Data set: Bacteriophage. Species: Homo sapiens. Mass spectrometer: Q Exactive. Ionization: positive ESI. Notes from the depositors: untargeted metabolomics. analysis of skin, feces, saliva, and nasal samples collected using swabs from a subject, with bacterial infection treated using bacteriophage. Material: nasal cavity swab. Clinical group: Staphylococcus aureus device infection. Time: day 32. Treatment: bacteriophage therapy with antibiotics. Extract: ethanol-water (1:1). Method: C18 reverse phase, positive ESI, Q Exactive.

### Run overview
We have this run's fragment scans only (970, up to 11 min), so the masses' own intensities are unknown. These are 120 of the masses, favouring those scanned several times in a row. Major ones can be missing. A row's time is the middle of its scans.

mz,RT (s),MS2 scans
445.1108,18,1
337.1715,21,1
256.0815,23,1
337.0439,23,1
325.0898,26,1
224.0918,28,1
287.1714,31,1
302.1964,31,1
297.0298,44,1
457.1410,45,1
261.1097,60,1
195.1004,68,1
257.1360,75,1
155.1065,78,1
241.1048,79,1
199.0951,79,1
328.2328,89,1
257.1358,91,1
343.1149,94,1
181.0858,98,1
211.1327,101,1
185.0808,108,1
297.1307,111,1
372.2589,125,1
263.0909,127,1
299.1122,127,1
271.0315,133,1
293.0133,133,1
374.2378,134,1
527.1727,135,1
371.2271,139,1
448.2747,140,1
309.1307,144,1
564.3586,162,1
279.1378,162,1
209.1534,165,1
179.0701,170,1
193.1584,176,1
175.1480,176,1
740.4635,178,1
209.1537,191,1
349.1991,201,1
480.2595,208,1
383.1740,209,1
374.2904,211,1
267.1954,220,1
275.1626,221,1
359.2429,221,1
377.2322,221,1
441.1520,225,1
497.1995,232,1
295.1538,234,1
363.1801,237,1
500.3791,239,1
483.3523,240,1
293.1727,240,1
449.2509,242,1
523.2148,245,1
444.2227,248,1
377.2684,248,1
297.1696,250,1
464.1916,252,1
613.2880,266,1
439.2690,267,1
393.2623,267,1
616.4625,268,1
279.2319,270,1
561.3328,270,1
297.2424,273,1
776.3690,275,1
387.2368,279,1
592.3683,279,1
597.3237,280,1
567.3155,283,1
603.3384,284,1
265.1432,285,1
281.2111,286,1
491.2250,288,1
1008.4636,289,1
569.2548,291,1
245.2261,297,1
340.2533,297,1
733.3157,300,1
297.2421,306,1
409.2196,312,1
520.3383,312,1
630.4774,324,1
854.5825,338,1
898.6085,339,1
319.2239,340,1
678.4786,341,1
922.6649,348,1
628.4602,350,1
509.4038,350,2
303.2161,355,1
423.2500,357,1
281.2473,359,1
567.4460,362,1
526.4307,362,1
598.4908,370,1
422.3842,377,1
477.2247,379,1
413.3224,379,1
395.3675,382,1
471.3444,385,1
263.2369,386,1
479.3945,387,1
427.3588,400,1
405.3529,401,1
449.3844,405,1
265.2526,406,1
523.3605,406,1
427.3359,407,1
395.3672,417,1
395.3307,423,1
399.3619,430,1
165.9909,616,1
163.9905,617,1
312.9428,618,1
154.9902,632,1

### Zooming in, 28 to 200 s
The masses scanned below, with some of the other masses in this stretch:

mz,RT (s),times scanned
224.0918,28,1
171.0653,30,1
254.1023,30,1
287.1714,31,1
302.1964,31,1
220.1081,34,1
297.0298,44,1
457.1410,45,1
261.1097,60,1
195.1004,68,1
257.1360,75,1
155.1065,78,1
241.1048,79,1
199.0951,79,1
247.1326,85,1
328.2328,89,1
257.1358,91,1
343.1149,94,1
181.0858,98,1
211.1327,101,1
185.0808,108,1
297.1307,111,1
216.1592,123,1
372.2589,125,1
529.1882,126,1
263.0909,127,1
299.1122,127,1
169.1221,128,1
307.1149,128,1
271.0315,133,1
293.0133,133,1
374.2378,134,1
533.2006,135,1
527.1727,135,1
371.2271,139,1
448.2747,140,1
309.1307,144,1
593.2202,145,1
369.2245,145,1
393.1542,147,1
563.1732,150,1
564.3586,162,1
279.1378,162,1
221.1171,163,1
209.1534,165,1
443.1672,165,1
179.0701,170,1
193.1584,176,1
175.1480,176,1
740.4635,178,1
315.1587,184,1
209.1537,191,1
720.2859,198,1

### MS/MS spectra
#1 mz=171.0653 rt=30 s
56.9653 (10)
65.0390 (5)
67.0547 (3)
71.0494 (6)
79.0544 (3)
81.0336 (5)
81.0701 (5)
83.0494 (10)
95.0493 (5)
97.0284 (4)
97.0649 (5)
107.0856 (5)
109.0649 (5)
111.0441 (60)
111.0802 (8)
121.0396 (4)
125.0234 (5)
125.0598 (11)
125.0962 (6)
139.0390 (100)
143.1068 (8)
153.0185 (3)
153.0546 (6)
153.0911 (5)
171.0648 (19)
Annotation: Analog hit: 3,4-Dihydroxymandelic acid | O=C(O)C(O)c1ccc(O)c(O)c1 | [M+H-H2O]+ | delta +4.0313 | +H4. That gives C8H11O4+. The formula is firmer than the structure.
Peak assignments: 65.0390: C5H5+; 83.0494: C5H7O+; 95.0493: C6H7O+; 97.0649: C6H9O+; 109.0649: C7H9O+; 111.0441: C6H7O2+; 125.0598: C7H9O2+; 139.0390: C7H7O3+; 153.0546: C8H9O3+; 171.0648: C8H11O4+ precursor

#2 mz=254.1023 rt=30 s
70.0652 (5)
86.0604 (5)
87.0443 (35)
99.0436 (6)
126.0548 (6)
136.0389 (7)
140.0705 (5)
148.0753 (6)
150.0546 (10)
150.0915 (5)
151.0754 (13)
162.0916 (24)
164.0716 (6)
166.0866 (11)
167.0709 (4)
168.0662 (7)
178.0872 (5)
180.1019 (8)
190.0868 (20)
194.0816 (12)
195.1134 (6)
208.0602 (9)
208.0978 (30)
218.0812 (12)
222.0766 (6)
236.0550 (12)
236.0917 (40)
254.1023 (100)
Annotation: The ion is C12H16NO5+.
Candidates for C12H15NO5 [M+H]+, with the chance of each: O=C(O)CCCN1C(=O)C2C3CCC(O3)C2C1=O: 0.11; none of these: 0.89
Peak assignments: 70.0652: C4H8N+; 86.0604: C4H8NO+; 87.0443: C4H7O2+; 99.0436: C5H7O2+; 126.0548: C6H8NO2+; 136.0389: C7H6NO2+; 140.0705: C7H10NO2+; 148.0753: C9H10NO+; 150.0546: C8H8NO2+; 150.0915: C9H12NO+; 151.0754: C9H11O2+; 162.0916: C10H12NO+; 164.0716: C9H10NO2+; 166.0866: C9H12NO2+; 167.0709: C9H11O3+; 168.0662: C8H10NO3+; 178.0872: C10H12NO2+; 180.1019: C10H14NO2+; 190.0868: C11H12NO2+; 194.0816: C10H12NO3+; 208.0602: C10H10NO4+; 218.0812: C12H12NO3+; 222.0766: C11H12NO4+; 236.0917: C12H14NO4+; 254.1023: C12H16NO5+ precursor

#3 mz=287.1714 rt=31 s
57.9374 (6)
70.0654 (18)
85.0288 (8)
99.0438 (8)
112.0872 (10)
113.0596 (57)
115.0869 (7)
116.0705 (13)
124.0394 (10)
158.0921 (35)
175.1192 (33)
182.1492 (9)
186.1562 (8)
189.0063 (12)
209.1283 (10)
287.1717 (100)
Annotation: Likely formula C12H22N4O4 ([M+H]+, ion C12H23N4O4+).
Candidates for C12H22N4O4 [M+H]+, with the chance of each: CC(=O)CCCC(=O)NC(CCCNC(=N)N)C(=O)O (in silico): 0.12; CC(=CC(=O)NC(CCCNC(=N)N)C(=O)O)CCO (in silico): 0.05; none of these: 0.83
Peak assignments: 70.0654: C4H8N+; 85.0288: C4H5O2+; 99.0438: C5H7O2+; 112.0872: C5H10N3+; 113.0596: C6H9O2+; 115.0869: C5H11N2O+; 116.0705: C5H10NO2+; 124.0394: C6H6NO2+; 158.0921: C6H12N3O2+; 175.1192: C6H15N4O2+; 209.1283: C11H17N2O2+; 287.1717: C12H23N4O4+ precursor

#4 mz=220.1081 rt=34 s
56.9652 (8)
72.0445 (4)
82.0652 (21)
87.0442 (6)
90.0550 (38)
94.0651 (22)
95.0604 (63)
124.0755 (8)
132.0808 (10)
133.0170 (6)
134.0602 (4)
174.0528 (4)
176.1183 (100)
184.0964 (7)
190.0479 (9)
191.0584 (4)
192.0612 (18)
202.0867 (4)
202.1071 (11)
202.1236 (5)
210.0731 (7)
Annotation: Likely formula C11H13N3O2 ([M+H]+, ion C11H14N3O2+).
Peak assignments: 72.0445: C3H6NO+; 82.0652: C5H8N+; 87.0442: C4H7O2+; 90.0550: C3H8NO2+; 94.0651: C6H8N+; 95.0604: C5H7N2+; 124.0755: C7H10NO+; 132.0808: C9H10N+; 134.0602: C8H8NO+; 176.1183: C10H14N3+

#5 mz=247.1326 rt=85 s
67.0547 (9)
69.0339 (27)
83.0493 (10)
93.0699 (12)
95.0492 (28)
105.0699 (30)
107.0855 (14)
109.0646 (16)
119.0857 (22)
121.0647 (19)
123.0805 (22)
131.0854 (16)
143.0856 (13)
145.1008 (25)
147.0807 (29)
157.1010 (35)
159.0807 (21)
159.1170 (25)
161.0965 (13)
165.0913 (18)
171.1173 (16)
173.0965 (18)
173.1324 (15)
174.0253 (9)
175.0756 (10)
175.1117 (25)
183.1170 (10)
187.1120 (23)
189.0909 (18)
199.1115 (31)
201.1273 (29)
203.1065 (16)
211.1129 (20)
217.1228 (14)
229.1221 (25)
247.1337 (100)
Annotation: The ion is C15H19O3+.
Peak assignments: 67.0547: C5H7+; 69.0339: C4H5O+; 83.0493: C5H7O+; 93.0699: C7H9+; 95.0492: C6H7O+; 105.0699: C8H9+; 107.0855: C8H11+; 109.0646: C7H9O+; 119.0857: C9H11+; 121.0647: C8H9O+; 123.0805: C8H11O+; 131.0854: C10H11+; 143.0856: C11H11+; 145.1008: C11H13+; 147.0807: C10H11O+; 157.1010: C12H13+; 159.0807: C11H11O+; 159.1170: C12H15+; 161.0965: C11H13O+; 165.0913: C10H13O2+; 171.1173: C13H15+; 173.0965: C12H13O+; 173.1324: C13H17+; 175.0756: C11H11O2+; 175.1117: C12H15O+; 183.1170: C14H15+; 187.1120: C13H15O+; 189.0909: C12H13O2+; 199.1115: C14H15O+; 201.1273: C14H17O+; 203.1065: C13H15O2+; 217.1228: C14H17O2+; 229.1221: C15H17O2+; 247.1337: C15H19O3+ precursor

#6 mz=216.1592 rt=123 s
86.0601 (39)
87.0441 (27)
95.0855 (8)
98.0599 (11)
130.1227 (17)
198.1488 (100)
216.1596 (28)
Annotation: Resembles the [M+H]+ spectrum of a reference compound (CCCCCC(O)C=CCNCCCC(=O)O, m/z 244.1907); the precursor differs by -C2H4. Ion C11H22NO3+, neutral C11H21NO3. The scaffold is a hypothesis.
Peak assignments: 86.0601: C4H8NO+; 87.0441: C4H7O2+; 95.0855: C7H11+; 98.0599: C5H8NO+; 198.1488: C11H20NO2+; 216.1596: C11H22NO3+ precursor

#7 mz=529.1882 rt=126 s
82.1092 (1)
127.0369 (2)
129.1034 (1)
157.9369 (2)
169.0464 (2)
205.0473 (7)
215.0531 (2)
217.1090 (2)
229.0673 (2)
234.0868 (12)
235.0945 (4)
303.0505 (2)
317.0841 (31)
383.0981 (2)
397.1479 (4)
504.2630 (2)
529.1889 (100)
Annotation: Likely formula C22H34O13 ([M+Na]+, ion C22H34NaO13+).
Peak assignments: 127.0369: C4H8NaO3+; 169.0464: C6H10NaO4+; 205.0473: C9H10NaO4+; 215.0531: C7H12NaO6+; 229.0673: C8H14NaO6+; 234.0868: C11H15NaO4+•; 235.0945: C11H16NaO4+; 317.0841: C11H18NaO9+; 397.1479: C17H26NaO9+; 529.1889: C22H34NaO13+ precursor

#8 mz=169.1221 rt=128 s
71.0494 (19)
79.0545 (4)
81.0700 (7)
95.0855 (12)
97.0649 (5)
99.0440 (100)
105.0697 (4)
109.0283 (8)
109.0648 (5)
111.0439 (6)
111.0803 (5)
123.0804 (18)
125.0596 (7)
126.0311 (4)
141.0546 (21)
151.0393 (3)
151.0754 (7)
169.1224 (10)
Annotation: The ion is C10H17O2+.
Peak assignments: 71.0494: C4H7O+; 81.0700: C6H9+; 95.0855: C7H11+; 97.0649: C6H9O+; 99.0440: C5H7O2+; 109.0648: C7H9O+; 111.0439: C6H7O2+; 111.0803: C7H11O+; 123.0804: C8H11O+; 125.0596: C7H9O2+; 169.1224: C10H17O2+ precursor

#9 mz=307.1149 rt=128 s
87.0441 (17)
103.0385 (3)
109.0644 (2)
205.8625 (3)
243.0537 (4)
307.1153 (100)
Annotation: The ion is C14H20NaO6+.
Peak assignments: 87.0441: C4H7O2+; 103.0385: C4H7O3+; 109.0644: C7H9O+; 307.1153: C14H20NaO6+ precursor

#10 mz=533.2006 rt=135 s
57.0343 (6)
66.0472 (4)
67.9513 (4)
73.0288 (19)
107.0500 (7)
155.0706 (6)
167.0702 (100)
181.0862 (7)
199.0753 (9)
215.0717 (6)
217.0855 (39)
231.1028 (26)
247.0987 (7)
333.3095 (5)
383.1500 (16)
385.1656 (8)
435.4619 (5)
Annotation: The ion is C27H33O11+.
Peak assignments: 57.0343: C3H5O+; 73.0288: C3H5O2+; 107.0500: C7H7O+; 155.0706: C8H11O3+; 167.0702: C9H11O3+; 181.0862: C10H13O3+; 199.0753: C13H11O2+; 217.0855: C13H13O3+; 383.1500: C22H23O6+; 385.1656: C22H25O6+

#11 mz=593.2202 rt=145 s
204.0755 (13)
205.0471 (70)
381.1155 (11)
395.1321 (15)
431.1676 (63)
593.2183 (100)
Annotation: Likely formula C27H38O13 ([M+Na]+, ion C27H38NaO13+).
Candidates for C27H38O13 [M+Na]+, with the chance of each: COc1cc(CCCO)ccc1OC(CO)C(O)c1cc(OC)c(OC2OC(CO)C(O)C(O)C2O)c(OC)c1 (in silico): 0.14; none of these: 0.86
Peak assignments: 204.0755: C10H13NaO3+•; 205.0471: C9H10NaO4+; 381.1155: C16H22NaO9+; 395.1321: C17H24NaO9+; 431.1676: C21H28NaO8+; 593.2183: C27H38NaO13+ precursor

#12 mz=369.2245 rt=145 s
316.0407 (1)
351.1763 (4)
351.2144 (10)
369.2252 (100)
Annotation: The ion is C18H34NaO6+.
Peak assignments: 351.2144: C18H32NaO5+; 369.2252: C18H34NaO6+ precursor

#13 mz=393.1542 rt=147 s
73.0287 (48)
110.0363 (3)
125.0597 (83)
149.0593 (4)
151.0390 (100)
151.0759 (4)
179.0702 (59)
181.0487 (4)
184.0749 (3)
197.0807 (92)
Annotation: The ion is C20H25O8+.
Peak assignments: 73.0287: C3H5O2+; 125.0597: C7H9O2+; 151.0390: C8H7O3+; 151.0759: C9H11O2+; 179.0702: C10H11O3+; 197.0807: C10H13O4+

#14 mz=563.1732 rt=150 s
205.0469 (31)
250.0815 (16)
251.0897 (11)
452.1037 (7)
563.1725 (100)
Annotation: Likely formula C25H32O13 ([M+Na]+, ion C25H32NaO13+).
Peak assignments: 205.0469: C9H10NaO4+; 250.0815: C11H15NaO5+•; 251.0897: C11H16NaO5+; 563.1725: C25H32NaO13+ precursor

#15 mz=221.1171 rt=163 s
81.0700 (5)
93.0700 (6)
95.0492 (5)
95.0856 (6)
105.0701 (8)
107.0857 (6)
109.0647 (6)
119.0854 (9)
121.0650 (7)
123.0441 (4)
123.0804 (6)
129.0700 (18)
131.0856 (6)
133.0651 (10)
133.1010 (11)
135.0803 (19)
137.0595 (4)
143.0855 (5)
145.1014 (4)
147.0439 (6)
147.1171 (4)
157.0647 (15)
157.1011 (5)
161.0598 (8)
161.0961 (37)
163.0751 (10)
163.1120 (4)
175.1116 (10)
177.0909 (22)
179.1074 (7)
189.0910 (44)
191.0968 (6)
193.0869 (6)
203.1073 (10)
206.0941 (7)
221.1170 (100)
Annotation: The ion is C13H17O3+.
Peak assignments: 81.0700: C6H9+; 93.0700: C7H9+; 95.0492: C6H7O+; 95.0856: C7H11+; 105.0701: C8H9+; 107.0857: C8H11+; 109.0647: C7H9O+; 119.0854: C9H11+; 121.0650: C8H9O+; 123.0441: C7H7O2+; 123.0804: C8H11O+; 129.0700: C10H9+; 131.0856: C10H11+; 133.0651: C9H9O+; 133.1010: C10H13+; 135.0803: C9H11O+; 137.0595: C8H9O2+; 143.0855: C11H11+; 145.1014: C11H13+; 147.0439: C9H7O2+; 147.1171: C11H15+; 157.0647: C11H9O+; 157.1011: C12H13+; 161.0598: C10H9O2+; 161.0961: C11H13O+; 163.0751: C10H11O2+; 163.1120: C11H15O+; 175.1116: C12H15O+; 177.0909: C11H13O2+; 179.1074: C11H15O2+; 189.0910: C12H13O2+; 193.0869: C11H13O3+; 203.1073: C13H15O2+; 206.0941: C12H14O3+•; 221.1170: C13H17O3+ precursor

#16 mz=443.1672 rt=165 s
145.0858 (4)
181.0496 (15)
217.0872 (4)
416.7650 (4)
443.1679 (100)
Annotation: The ion is C22H28NaO8+. Class: Prenol lipids.
Candidates for C22H28O8 [M+Na]+, with the chance of each: Eupachinilide J, C=C1C(=O)OC2C=C(C)C(O)C(O)C=C(C)CC(OC(=O)C(C)=CCOC(C)=O)C12: 0.12; C=C1C(=O)OC2C=C(C)C(O)CC=C(CO)CC(OC(=O)C(=CC)COC(C)=O)C12: 0.05; none of these: 0.83
Peak assignments: 145.0858: C7H13O3+; 181.0496: C9H9O4+; 443.1679: C22H28NaO8+ precursor

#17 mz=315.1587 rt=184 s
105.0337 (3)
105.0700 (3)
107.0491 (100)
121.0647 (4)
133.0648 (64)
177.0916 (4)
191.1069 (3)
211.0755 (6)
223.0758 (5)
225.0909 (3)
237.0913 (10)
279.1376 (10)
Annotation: The ion is C19H23O4+.
Peak assignments: 107.0491: C7H7O+; 133.0648: C9H9O+; 211.0755: C14H11O2+; 237.0913: C16H13O2+; 279.1376: C19H19O2+

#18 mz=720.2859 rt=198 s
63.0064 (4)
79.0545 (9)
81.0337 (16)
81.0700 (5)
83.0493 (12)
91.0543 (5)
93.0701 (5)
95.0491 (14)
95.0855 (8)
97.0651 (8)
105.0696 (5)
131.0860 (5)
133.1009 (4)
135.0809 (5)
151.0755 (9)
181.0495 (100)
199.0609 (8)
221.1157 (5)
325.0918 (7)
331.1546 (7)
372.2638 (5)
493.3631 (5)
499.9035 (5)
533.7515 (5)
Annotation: Likely formula C35H42O15 ([M+NH4]+, ion C35H46NO15+).
Peak assignments: 79.0545: C6H7+; 81.0337: C5H5O+; 81.0700: C6H9+; 83.0493: C5H7O+; 91.0543: C7H7+; 93.0701: C7H9+; 95.0491: C6H7O+; 95.0855: C7H11+; 97.0651: C6H9O+; 105.0696: C8H9+; 131.0860: C10H11+; 133.1009: C10H13+; 135.0809: C9H11O+; 151.0755: C9H11O2+; 181.0495: C9H9O4+; 199.0609: C9H11O5+; 325.0918: C15H17O8+; 331.1546: C19H23O5+

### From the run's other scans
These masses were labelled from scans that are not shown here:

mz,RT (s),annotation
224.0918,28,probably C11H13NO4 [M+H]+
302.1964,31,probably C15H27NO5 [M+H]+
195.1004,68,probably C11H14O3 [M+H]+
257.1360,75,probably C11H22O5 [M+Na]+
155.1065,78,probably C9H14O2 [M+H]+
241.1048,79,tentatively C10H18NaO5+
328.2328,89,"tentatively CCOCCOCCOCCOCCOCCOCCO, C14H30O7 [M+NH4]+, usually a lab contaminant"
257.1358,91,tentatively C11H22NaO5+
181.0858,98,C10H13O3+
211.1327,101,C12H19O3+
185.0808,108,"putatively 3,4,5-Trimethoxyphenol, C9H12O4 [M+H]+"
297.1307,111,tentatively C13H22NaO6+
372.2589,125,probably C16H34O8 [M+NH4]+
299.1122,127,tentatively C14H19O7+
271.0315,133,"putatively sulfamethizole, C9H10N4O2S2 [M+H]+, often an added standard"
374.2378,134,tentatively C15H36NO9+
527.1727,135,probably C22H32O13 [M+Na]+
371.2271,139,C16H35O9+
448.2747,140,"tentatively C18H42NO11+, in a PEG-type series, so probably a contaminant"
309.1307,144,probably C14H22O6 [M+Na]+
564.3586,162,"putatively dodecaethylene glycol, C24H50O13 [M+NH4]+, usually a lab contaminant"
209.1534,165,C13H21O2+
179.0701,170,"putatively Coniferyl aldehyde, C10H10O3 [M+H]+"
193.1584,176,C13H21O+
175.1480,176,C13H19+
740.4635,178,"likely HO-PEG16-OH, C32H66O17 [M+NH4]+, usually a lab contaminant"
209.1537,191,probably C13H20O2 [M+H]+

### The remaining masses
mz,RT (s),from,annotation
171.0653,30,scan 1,C8H11O4+
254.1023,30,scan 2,C12H16NO5+
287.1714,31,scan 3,probably C12H22N4O4 [M+H]+
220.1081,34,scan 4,probably C11H13N3O2 [M+H]+
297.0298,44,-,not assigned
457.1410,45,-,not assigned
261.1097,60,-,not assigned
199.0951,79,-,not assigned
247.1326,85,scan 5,C15H19O3+
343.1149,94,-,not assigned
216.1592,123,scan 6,probably C11H21NO3 [M+H]+
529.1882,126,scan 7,probably C22H34O13 [M+Na]+
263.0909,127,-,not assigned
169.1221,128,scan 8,C10H17O2+
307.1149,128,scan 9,C14H20NaO6+
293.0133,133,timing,"probably [M+Na]+ of the molecule that gives 271.0315 (putatively sulfamethizole), often an added standard"
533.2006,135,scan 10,C27H33O11+
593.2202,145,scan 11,probably C27H38O13 [M+Na]+
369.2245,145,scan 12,C18H34NaO6+
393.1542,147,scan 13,C20H25O8+
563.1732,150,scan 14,probably C25H32O13 [M+Na]+
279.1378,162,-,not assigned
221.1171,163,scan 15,C13H17O3+
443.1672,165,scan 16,C22H28NaO8+
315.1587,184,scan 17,C19H23O4+
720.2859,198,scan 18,probably C35H42O15 [M+NH4]+

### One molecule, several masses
- At 133 s, 2 masses probably come from one molecule, putatively sulfamethizole (C9H10N4O2S2), often an added standard: 271.0315 [M+H]+ and 293.0133 [M+Na]+.